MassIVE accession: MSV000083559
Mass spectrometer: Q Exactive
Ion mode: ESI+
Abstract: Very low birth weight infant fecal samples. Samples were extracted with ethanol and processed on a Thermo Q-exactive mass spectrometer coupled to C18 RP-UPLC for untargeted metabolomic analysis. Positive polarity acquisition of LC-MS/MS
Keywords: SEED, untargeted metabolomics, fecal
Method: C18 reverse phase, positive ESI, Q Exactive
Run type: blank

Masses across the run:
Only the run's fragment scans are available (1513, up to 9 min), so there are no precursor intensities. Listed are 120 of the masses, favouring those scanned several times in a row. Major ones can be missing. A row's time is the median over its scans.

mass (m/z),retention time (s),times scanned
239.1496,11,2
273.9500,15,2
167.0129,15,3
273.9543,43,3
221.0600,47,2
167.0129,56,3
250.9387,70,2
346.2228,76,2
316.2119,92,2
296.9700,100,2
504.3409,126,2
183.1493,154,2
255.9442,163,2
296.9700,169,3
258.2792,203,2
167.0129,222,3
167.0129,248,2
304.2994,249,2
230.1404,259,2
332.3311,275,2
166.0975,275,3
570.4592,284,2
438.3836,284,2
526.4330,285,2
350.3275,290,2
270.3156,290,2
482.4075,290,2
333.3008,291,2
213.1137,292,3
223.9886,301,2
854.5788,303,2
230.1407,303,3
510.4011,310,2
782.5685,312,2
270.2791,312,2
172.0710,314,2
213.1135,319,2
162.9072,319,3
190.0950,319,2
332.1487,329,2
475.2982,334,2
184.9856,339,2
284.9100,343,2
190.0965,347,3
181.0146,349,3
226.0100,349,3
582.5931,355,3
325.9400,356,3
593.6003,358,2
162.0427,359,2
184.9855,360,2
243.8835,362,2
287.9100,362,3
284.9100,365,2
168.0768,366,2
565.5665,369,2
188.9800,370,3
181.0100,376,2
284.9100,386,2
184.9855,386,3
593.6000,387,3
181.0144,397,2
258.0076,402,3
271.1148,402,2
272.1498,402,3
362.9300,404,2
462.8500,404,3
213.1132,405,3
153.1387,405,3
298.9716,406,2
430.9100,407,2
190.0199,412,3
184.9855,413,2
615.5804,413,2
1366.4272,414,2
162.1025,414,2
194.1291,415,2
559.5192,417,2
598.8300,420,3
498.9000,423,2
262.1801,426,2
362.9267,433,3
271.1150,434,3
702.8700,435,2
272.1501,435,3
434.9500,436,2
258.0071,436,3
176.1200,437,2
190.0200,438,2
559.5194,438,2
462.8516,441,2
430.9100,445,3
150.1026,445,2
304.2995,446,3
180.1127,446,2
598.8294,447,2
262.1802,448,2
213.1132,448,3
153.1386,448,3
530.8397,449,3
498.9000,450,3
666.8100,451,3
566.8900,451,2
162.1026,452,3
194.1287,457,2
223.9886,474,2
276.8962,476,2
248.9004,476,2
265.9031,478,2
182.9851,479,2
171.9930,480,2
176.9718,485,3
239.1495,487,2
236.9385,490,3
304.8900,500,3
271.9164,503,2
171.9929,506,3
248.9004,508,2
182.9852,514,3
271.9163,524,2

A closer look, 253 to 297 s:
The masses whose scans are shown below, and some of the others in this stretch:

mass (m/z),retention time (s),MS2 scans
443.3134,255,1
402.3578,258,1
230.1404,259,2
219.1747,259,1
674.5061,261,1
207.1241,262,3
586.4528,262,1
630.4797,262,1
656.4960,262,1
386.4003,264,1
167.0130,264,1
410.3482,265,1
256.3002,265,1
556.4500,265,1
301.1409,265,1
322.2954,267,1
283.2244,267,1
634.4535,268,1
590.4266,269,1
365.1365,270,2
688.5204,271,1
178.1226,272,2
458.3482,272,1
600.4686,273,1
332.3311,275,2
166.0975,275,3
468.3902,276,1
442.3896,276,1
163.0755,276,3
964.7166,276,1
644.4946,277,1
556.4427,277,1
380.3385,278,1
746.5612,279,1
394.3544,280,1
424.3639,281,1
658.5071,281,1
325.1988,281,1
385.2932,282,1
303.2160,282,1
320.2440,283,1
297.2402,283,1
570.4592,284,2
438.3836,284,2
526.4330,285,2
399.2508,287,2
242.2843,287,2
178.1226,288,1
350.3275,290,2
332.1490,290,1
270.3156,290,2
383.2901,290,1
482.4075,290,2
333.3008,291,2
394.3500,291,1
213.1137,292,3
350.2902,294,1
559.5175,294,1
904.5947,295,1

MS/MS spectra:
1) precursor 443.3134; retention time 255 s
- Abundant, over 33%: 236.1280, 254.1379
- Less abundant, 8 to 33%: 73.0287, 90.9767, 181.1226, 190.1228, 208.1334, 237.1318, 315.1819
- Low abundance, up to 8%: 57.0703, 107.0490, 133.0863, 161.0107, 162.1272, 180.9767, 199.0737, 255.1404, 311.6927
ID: Small ions: 162.1272 C11H16N+, 133.0863 C6H13O3+, 73.0287 C3H5O2+, 57.0703 C4H9+.

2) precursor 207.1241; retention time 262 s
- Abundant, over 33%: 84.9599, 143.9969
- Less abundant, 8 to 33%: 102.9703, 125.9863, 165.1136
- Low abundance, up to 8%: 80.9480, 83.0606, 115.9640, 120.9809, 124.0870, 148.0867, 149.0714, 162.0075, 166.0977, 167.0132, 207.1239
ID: The ion is C10H15N4O+. This scan alone may not settle the call. Some main peaks are unassigned, so the spectrum may be mixed.

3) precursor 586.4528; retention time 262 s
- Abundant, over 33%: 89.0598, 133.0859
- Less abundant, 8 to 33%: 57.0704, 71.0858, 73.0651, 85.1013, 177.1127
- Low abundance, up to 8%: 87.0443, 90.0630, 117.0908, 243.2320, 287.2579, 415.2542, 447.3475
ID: [M+NH4]+ of C29H60O10; a weak lead is CCCCCCCCCCCOCCOCCOCCOCCOCCOCCOCCOCCOCCO or something close to it. Class: Organooxygen compounds.
Assigned peaks:
  57.0704 C4H9+
  71.0858 C5H11+
  73.0651 C4H9O+
  85.1013 C6H13+
  89.0598 C4H9O2+
  117.0908 C6H13O2+
  133.0859 C6H13O3+
  177.1127 C8H17O4+

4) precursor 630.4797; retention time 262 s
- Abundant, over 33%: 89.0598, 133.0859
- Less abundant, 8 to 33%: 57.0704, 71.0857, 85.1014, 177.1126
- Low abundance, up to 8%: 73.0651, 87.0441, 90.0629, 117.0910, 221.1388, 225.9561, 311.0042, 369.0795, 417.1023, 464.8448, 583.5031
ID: [M+NH4]+ of C31H64O11; a weak lead is CCCCCCCCCCCOCCOCCOCCOCCOCCOCCOCCOCCOCCOCCO or something close to it. Class: Organooxygen compounds.
Assigned peaks:
  57.0704 C4H9+
  71.0857 C5H11+
  73.0651 C4H9O+
  85.1014 C6H13+
  87.0441 C4H7O2+
  89.0598 C4H9O2+
  117.0910 C6H13O2+
  133.0859 C6H13O3+
  177.1126 C8H17O4+

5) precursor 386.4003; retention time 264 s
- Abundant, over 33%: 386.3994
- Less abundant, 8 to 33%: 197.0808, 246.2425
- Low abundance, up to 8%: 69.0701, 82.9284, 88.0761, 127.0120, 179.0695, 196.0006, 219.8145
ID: Tentative composition C24H52NO2+.

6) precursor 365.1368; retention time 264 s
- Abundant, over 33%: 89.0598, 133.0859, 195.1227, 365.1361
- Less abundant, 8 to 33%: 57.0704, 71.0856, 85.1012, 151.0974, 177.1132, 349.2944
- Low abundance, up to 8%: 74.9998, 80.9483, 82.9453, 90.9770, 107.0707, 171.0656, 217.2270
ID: Tentative composition C20H22NaO5+.
Assigned peaks:
  57.0704 C4H9+
  71.0856 C5H11+
  85.1012 C6H13+
  107.0707 C4H11O3+
  151.0974 C6H15O4+
  365.1361 C20H22NaO5+ (precursor)

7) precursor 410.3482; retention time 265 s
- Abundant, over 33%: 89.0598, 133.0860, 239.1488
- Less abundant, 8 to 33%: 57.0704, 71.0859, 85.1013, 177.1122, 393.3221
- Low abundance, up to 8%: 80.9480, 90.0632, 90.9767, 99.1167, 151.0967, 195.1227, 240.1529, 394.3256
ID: [M+NH4]+ of C21H44O6; a weak lead is 2-[2-[2-[2-(2-undecoxyethoxy)ethoxy]ethoxy]ethoxy]ethanol, CCCCCCCCCCCOCCOCCOCCOCCOCCO or something close to it. Class: Organooxygen compounds.
Assigned peaks:
  57.0704 C4H9+
  71.0859 C5H11+
  85.1013 C6H13+
  99.1167 C7H15+
  195.1227 C8H19O5+
  239.1488 C10H23O6+
  393.3221 C21H45O6+ (loss of NH3)

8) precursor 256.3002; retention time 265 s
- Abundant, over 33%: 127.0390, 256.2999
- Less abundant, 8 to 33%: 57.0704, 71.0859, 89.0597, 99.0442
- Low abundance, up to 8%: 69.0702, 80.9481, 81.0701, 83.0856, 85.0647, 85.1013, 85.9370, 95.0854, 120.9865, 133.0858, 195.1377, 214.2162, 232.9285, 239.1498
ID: Tentative composition C17H38N+.

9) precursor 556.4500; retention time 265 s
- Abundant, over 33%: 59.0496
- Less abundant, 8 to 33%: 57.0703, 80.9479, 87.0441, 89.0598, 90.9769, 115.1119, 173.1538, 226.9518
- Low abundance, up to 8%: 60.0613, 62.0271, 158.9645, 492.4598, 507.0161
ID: Small ions: 115.1119 C7H15O+, 89.0598 C4H9O2+, 87.0441 C4H7O2+, 59.0496 C3H7O+, 57.0703 C4H9+.

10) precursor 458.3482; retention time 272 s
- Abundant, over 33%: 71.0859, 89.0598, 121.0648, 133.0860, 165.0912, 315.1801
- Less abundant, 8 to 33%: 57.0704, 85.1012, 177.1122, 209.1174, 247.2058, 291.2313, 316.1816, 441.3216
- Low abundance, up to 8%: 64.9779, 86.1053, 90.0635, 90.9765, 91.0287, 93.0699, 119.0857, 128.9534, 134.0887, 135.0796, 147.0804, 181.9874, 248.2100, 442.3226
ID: The ion is C25H48NO6+. Class: Benzene and substituted derivatives.
Assigned peaks:
  57.0704 C4H9+
  71.0859 C5H11+
  85.1012 C6H13+
  121.0648 C8H9O+
  147.0804 C10H11O+
  165.0912 C10H13O2+
  209.1174 C12H17O3+
  247.2058 C17H27O+
  315.1801 C16H27O6+
  441.3216 C25H45O6+ (loss of NH3)

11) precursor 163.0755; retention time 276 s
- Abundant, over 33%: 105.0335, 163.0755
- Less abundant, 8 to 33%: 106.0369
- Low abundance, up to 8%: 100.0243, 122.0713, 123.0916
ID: The ion is C10H11O2+.
Possible structures for C10H10O2 [M+H]+ (probability):
  Benzoylacetone, CC(=O)CC(=O)c1ccccc1: 41%
  Allyl benzoate, C=CCOC(=O)c1ccccc1: 10%
  none of these: 49%
Assigned peaks:
  105.0335 C7H5O+ (loss of C3H6O)
  163.0755 C10H11O2+ (precursor)

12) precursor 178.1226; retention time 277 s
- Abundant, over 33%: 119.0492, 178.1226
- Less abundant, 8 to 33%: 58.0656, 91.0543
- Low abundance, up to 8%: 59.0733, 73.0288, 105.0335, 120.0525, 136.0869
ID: The ion is C11H16NO+.
Possible structures for C11H16NO [M]+ (probability):
  (3-formylphenyl)methyl-trimethylazanium, C[N+](C)(C)Cc1cccc(C=O)c1: 34%
  (2-formylphenyl)methyl-trimethylazanium, C[N+](C)(C)Cc1ccccc1C=O: 27%
  trimethyl(phenacyl)azanium, C[N+](C)(C)CC(=O)c1ccccc1: 16%
  (4-formylphenyl)methyl-trimethylazanium, C[N+](C)(C)Cc1ccc(C=O)cc1: 4%
  none of these: 19%
Assigned peaks:
  58.0656 C3H8N+
  91.0543 C7H7+ (loss of C4H9NO)
  105.0335 C7H5O+ (loss of C4H11N)
  119.0492 C8H7O+ (loss of C3H9N)
  178.1226 C11H16NO+ (precursor)

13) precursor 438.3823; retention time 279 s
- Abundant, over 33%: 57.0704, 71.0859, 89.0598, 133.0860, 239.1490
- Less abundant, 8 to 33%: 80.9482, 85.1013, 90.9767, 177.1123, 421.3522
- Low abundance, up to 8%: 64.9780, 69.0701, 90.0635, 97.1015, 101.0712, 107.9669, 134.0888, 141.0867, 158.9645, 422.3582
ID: C23H52NO6+; most likely C23H48O6 as [M+NH4]+. No structure assigned. Class: Organooxygen compounds.
Assigned peaks:
  57.0704 C4H9+
  71.0859 C5H11+
  85.1013 C6H13+
  239.1490 C10H23O6+
  421.3522 C23H49O6+ (loss of NH3)

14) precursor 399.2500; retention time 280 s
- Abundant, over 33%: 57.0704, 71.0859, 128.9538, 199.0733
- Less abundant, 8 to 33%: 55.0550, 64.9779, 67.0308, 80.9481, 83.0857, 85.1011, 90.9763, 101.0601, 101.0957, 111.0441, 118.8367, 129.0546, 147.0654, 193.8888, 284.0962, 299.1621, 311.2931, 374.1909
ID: C18H39O7P, seen as [M+H]+; assigned to Tri(butoxyethyl)phosphate, CCCCOCCOP(=O)(OCCOCCCC)OCCOCCCC. Class: Organic phosphoric acids and derivatives.
Possible structures for C18H39O7P [M+H]+ (probability):
  Tri(butoxyethyl)phosphate, CCCCOCCOP(=O)(OCCOCCCC)OCCOCCCC: 95%
  none of these: 5%
Assigned peaks:
  55.0550 C4H7+
  57.0704 C4H9+
  71.0859 C5H11+
  83.0857 C6H11+
  85.1011 C6H13+
  101.0601 C5H9O2+
  101.0957 C6H13O+
  111.0441 C6H7O2+
  129.0546 C6H9O3+
  147.0654 C6H11O4+
  199.0733 C6H16O5P+
  299.1621 C12H28O6P+

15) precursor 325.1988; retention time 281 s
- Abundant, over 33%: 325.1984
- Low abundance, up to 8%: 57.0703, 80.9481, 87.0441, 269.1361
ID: The ion is C16H30NaO5+.
Possible structures for C16H30O5 [M+Na]+ (probability):
  dibutyl 2-butoxybutanedioate, CCCCOC(=O)CC(OCCCC)C(=O)OCCCC: 15%
  10-(2-butoxyethoxy)-10-oxodecanoic acid, CCCCOCCOC(=O)CCCCCCCCC(=O)O: 6%
  bis(2-methylpropyl) 2-(2-methylpropoxy)butanedioate, CC(C)COC(=O)CC(OCC(C)C)C(=O)OCC(C)C: 6%
  none of these: 73%
Assigned peaks:
  57.0703 C4H9+
  87.0441 C4H7O2+
  269.1361 C12H22NaO5+ (loss of C4H8)
  325.1984 C16H30NaO5+ (precursor)

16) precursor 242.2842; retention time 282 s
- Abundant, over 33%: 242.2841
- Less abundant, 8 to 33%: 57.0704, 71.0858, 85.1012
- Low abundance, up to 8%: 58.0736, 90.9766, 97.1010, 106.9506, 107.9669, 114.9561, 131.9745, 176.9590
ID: The ion is C16H36N+. Class: Organonitrogen compounds.
Assigned peaks:
  57.0704 C4H9+
  71.0858 C5H11+
  85.1012 C6H13+
  242.2841 C16H36N+ (precursor)

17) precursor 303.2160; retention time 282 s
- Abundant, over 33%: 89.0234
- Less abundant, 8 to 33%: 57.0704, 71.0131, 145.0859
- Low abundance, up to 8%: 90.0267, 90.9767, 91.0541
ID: [M+H]+ of C16H30O5; best candidate, uncertain: dibutyl 2-butoxybutanedioate, CCCCOC(=O)CC(OCCCC)C(=O)OCCCC.
Possible structures for C16H30O5 [M+H]+ (probability):
  dibutyl 2-butoxybutanedioate, CCCCOC(=O)CC(OCCCC)C(=O)OCCCC: 60%
  bis(2-methylpropyl) 2-(2-methylpropoxy)butanedioate, CC(C)COC(=O)CC(OCC(C)C)C(=O)OCC(C)C: 9%
  none of these: 31%
Assigned peaks:
  57.0704 C4H9+
  71.0131 C3H3O2+
  89.0234 C3H5O3+
  145.0859 C7H13O3+

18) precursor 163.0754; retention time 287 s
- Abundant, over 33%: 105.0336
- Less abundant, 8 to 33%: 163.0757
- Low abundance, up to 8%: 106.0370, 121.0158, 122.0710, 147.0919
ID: The ion is C10H11O2+.
Possible structures (probability):
  Allyl benzoate, C=CCOC(=O)c1ccccc1 as [M+H]+: 38%
  Benzoylacetone, CC(=O)CC(=O)c1ccccc1 as [M+H]+: 11%
  3-hydroxypropyl benzoate, O=C(OCCCO)c1ccccc1 as [M+H-H2O]+: 6%
  none of these: 45%
Assigned peaks:
  105.0336 C7H5O+ (loss of C3H6O)
  163.0757 C10H11O2+ (precursor)

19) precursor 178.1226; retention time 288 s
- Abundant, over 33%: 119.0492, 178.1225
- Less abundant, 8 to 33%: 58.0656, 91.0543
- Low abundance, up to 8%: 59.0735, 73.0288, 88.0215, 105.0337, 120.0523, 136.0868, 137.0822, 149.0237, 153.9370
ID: The ion is C11H16NO+.
Possible structures for C11H16NO [M]+ (probability):
  (3-formylphenyl)methyl-trimethylazanium, C[N+](C)(C)Cc1cccc(C=O)c1: 34%
  (2-formylphenyl)methyl-trimethylazanium, C[N+](C)(C)Cc1ccccc1C=O: 27%
  trimethyl(phenacyl)azanium, C[N+](C)(C)CC(=O)c1ccccc1: 16%
  (4-formylphenyl)methyl-trimethylazanium, C[N+](C)(C)Cc1ccc(C=O)cc1: 4%
  none of these: 19%
Assigned peaks:
  58.0656 C3H8N+
  91.0543 C7H7+ (loss of C4H9NO)
  105.0337 C7H5O+ (loss of C4H11N)
  119.0492 C8H7O+ (loss of C3H9N)
  178.1225 C11H16NO+ (precursor)

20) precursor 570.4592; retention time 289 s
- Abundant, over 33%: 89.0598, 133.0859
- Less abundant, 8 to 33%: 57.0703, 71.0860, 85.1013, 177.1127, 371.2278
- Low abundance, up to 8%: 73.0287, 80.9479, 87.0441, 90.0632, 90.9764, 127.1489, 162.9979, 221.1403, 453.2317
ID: C29H64NO9+; most likely C29H60O9 as [M+NH4]+. No structure assigned. Class: Organooxygen compounds.
Possible structures for C29H60O9 [M+NH4]+ (probability):
  CCCCCCCCCCCC(C)OCCOCCOCCOCCOCCOCCOCCOCCO: 26%
  CCCCCCCCCCCCCOCCOCCOCCOCCOCCOCCOCCOCCO: 14%
  CCCCCCCCCCC(CC)OCCOCCOCCOCCOCCOCCOCCOCCO (in silico): 4%
  CCCCCCC(CCCCCC)OCCOCCOCCOCCOCCOCCOCCOCCO (in silico): 3%
  none of these: 53%
Assigned peaks:
  57.0703 C4H9+
  71.0860 C5H11+
  73.0287 C3H5O2+
  85.1013 C6H13+
  89.0598 C4H9O2+
  133.0859 C6H13O3+
  177.1127 C8H17O4+
  371.2278 C16H35O9+

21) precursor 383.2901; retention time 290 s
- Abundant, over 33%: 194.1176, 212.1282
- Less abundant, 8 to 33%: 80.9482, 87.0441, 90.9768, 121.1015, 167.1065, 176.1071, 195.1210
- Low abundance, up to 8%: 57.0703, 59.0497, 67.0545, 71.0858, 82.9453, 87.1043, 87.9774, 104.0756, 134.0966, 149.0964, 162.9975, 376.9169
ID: C21H39N2O4+; most likely C21H35NO4 as [M+NH4]+. No structure assigned.
Assigned peaks:
  57.0703 C4H9+
  71.0858 C5H11+
  87.0441 C4H7O2+
  121.1015 C9H13+
  134.0966 C9H12N+
  149.0964 C10H13O+
  167.1065 C10H15O2+
  176.1071 C11H14NO+
  194.1176 C11H16NO2+
  212.1282 C11H18NO3+

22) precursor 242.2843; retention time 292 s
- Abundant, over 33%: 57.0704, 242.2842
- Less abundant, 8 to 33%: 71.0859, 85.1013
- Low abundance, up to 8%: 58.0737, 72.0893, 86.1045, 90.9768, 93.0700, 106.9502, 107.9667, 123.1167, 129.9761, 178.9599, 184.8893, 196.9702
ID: The ion is C16H36N+. Class: Organonitrogen compounds.
Assigned peaks:
  57.0704 C4H9+
  71.0859 C5H11+
  85.1013 C6H13+
  242.2842 C16H36N+ (precursor)

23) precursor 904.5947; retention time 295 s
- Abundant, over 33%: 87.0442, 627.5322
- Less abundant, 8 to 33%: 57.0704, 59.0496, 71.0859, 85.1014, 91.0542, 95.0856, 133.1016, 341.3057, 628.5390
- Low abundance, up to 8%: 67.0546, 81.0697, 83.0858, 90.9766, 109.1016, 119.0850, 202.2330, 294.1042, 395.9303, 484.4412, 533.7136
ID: Lipid: PI 38:4 (C47H83O13P, [M+NH4]+).
Assigned peaks:
  57.0704 C4H9+
  59.0496 C3H7O+
  67.0546 C5H7+
  71.0859 C5H11+
  81.0697 C6H9+
  83.0858 C6H11+
  85.1014 C6H13+
  87.0442 C4H7O2+
  91.0542 C7H7+
  95.0856 C7H11+
  109.1016 C8H13+
  119.0850 C9H11+
  133.1016 C10H13+
  341.3057 C21H41O3+
  627.5322 C41H71O4+

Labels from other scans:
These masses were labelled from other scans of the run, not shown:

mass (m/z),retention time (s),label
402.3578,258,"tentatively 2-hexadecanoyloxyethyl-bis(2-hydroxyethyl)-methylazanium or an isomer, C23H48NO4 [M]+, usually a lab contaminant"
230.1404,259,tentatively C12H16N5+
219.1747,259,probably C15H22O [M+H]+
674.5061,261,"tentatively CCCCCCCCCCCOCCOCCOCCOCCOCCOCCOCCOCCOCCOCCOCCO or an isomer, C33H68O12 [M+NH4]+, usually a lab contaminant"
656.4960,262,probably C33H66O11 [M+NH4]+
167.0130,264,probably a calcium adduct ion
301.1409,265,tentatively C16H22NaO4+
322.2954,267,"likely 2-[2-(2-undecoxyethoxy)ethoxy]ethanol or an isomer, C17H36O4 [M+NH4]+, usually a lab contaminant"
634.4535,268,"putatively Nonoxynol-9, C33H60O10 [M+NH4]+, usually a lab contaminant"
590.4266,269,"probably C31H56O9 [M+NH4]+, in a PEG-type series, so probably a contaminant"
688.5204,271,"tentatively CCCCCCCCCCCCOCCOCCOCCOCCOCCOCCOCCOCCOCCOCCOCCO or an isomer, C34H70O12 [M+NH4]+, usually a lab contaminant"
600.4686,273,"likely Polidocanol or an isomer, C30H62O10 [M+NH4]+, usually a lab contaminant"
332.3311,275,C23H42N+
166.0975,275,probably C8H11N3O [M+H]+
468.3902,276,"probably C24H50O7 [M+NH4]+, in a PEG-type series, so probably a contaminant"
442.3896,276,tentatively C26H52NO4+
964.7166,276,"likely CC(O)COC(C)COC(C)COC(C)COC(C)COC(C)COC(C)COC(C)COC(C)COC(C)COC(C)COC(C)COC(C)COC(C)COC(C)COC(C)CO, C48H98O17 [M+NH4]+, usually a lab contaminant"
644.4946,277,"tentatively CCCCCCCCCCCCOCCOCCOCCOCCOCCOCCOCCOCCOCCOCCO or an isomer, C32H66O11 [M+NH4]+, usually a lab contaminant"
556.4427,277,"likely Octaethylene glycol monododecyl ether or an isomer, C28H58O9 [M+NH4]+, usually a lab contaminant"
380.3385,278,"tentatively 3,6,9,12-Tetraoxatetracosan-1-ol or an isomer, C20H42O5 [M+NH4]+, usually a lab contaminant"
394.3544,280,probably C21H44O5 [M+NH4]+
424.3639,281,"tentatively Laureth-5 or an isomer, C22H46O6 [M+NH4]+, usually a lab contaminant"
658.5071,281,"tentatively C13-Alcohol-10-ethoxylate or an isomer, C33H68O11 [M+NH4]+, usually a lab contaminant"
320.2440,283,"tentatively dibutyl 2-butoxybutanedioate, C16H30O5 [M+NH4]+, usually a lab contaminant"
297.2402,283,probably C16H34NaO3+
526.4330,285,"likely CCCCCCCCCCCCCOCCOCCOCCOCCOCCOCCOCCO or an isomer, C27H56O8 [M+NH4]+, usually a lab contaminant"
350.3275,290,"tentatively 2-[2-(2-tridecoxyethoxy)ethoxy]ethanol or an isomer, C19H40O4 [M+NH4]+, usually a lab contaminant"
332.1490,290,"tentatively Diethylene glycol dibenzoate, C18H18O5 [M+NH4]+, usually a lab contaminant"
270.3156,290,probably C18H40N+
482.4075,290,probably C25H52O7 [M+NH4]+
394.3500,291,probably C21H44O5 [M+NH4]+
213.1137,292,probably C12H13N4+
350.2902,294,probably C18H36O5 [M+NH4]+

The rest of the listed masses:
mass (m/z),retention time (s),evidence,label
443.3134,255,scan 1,unknown
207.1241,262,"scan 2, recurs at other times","probably C10H15N4O+ (the spectrum may be mixed) (perhaps background, or a peak's tail)"
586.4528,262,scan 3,"tentatively CCCCCCCCCCCOCCOCCOCCOCCOCCOCCOCCOCCOCCO or an isomer, C29H60O10 [M+NH4]+, usually a lab contaminant"
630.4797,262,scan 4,"tentatively CCCCCCCCCCCOCCOCCOCCOCCOCCOCCOCCOCCOCCOCCO or an isomer, C31H64O11 [M+NH4]+, usually a lab contaminant"
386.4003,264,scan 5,tentatively C24H52NO2+
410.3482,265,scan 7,"tentatively 2-[2-[2-[2-(2-undecoxyethoxy)ethoxy]ethoxy]ethoxy]ethanol or an isomer, C21H44O6 [M+NH4]+, usually a lab contaminant"
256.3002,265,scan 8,tentatively C17H38N+
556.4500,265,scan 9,unknown
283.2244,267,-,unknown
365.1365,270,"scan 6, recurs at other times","tentatively C20H22NaO5+ (perhaps background, or a peak's tail)"
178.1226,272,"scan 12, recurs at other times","C11H16NO+ (perhaps background, or a peak's tail)"
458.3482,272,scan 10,"C25H48NO6+, in a PEG-type series, so probably a contaminant"
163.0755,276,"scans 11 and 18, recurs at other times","C10H11O2+ (perhaps background, or a peak's tail)"
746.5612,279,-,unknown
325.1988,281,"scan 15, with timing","probably [M+Na]+ of the molecule that gives 303.2160 (tentatively dibutyl 2-butoxybutanedioate), usually a lab contaminant"
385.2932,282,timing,"probably [M+Na]+ of the molecule that gives 380.3385 (tentatively 3,6,9,12-Tetraoxatetracosan-1-ol or an isomer), usually a lab contaminant"
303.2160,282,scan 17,"tentatively dibutyl 2-butoxybutanedioate, C16H30O5 [M+H]+, usually a lab contaminant"
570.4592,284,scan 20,probably C29H60O9 [M+NH4]+
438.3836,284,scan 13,probably C23H48O6 [M+NH4]+
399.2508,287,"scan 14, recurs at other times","Tri(butoxyethyl)phosphate, C18H39O7P [M+H]+, usually a lab contaminant (perhaps background, or a peak's tail)"
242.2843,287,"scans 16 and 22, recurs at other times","C16H36N+ (perhaps background, or a peak's tail)"
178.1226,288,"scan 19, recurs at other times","C11H16NO+ (perhaps background, or a peak's tail)"
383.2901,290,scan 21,probably C21H35NO4 [M+NH4]+
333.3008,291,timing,"probably [M+H]+ of the molecule that gives 350.3275 (tentatively 2-[2-(2-tridecoxyethoxy)ethoxy]ethanol or an isomer), usually a lab contaminant"
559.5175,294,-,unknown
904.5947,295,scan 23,"PI 38:4, C47H83O13P [M+NH4]+"

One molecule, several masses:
- At 278 s, 2 masses probably come from one molecule, tentatively 3,6,9,12-Tetraoxatetracosan-1-ol or an isomer (C20H42O5), usually a lab contaminant: 380.3385 [M+NH4]+ and 385.2932 [M+Na]+.
- At 282 s, 2 masses probably come from one molecule, tentatively dibutyl 2-butoxybutanedioate (C16H30O5), usually a lab contaminant: 303.2160 [M+H]+ and 325.1988 [M+Na]+.
- At 290 s, 2 masses probably come from one molecule, tentatively 2-[2-(2-tridecoxyethoxy)ethoxy]ethanol or an isomer (C19H40O4), usually a lab contaminant: 350.3275 [M+NH4]+ and 333.3008 [M+H]+.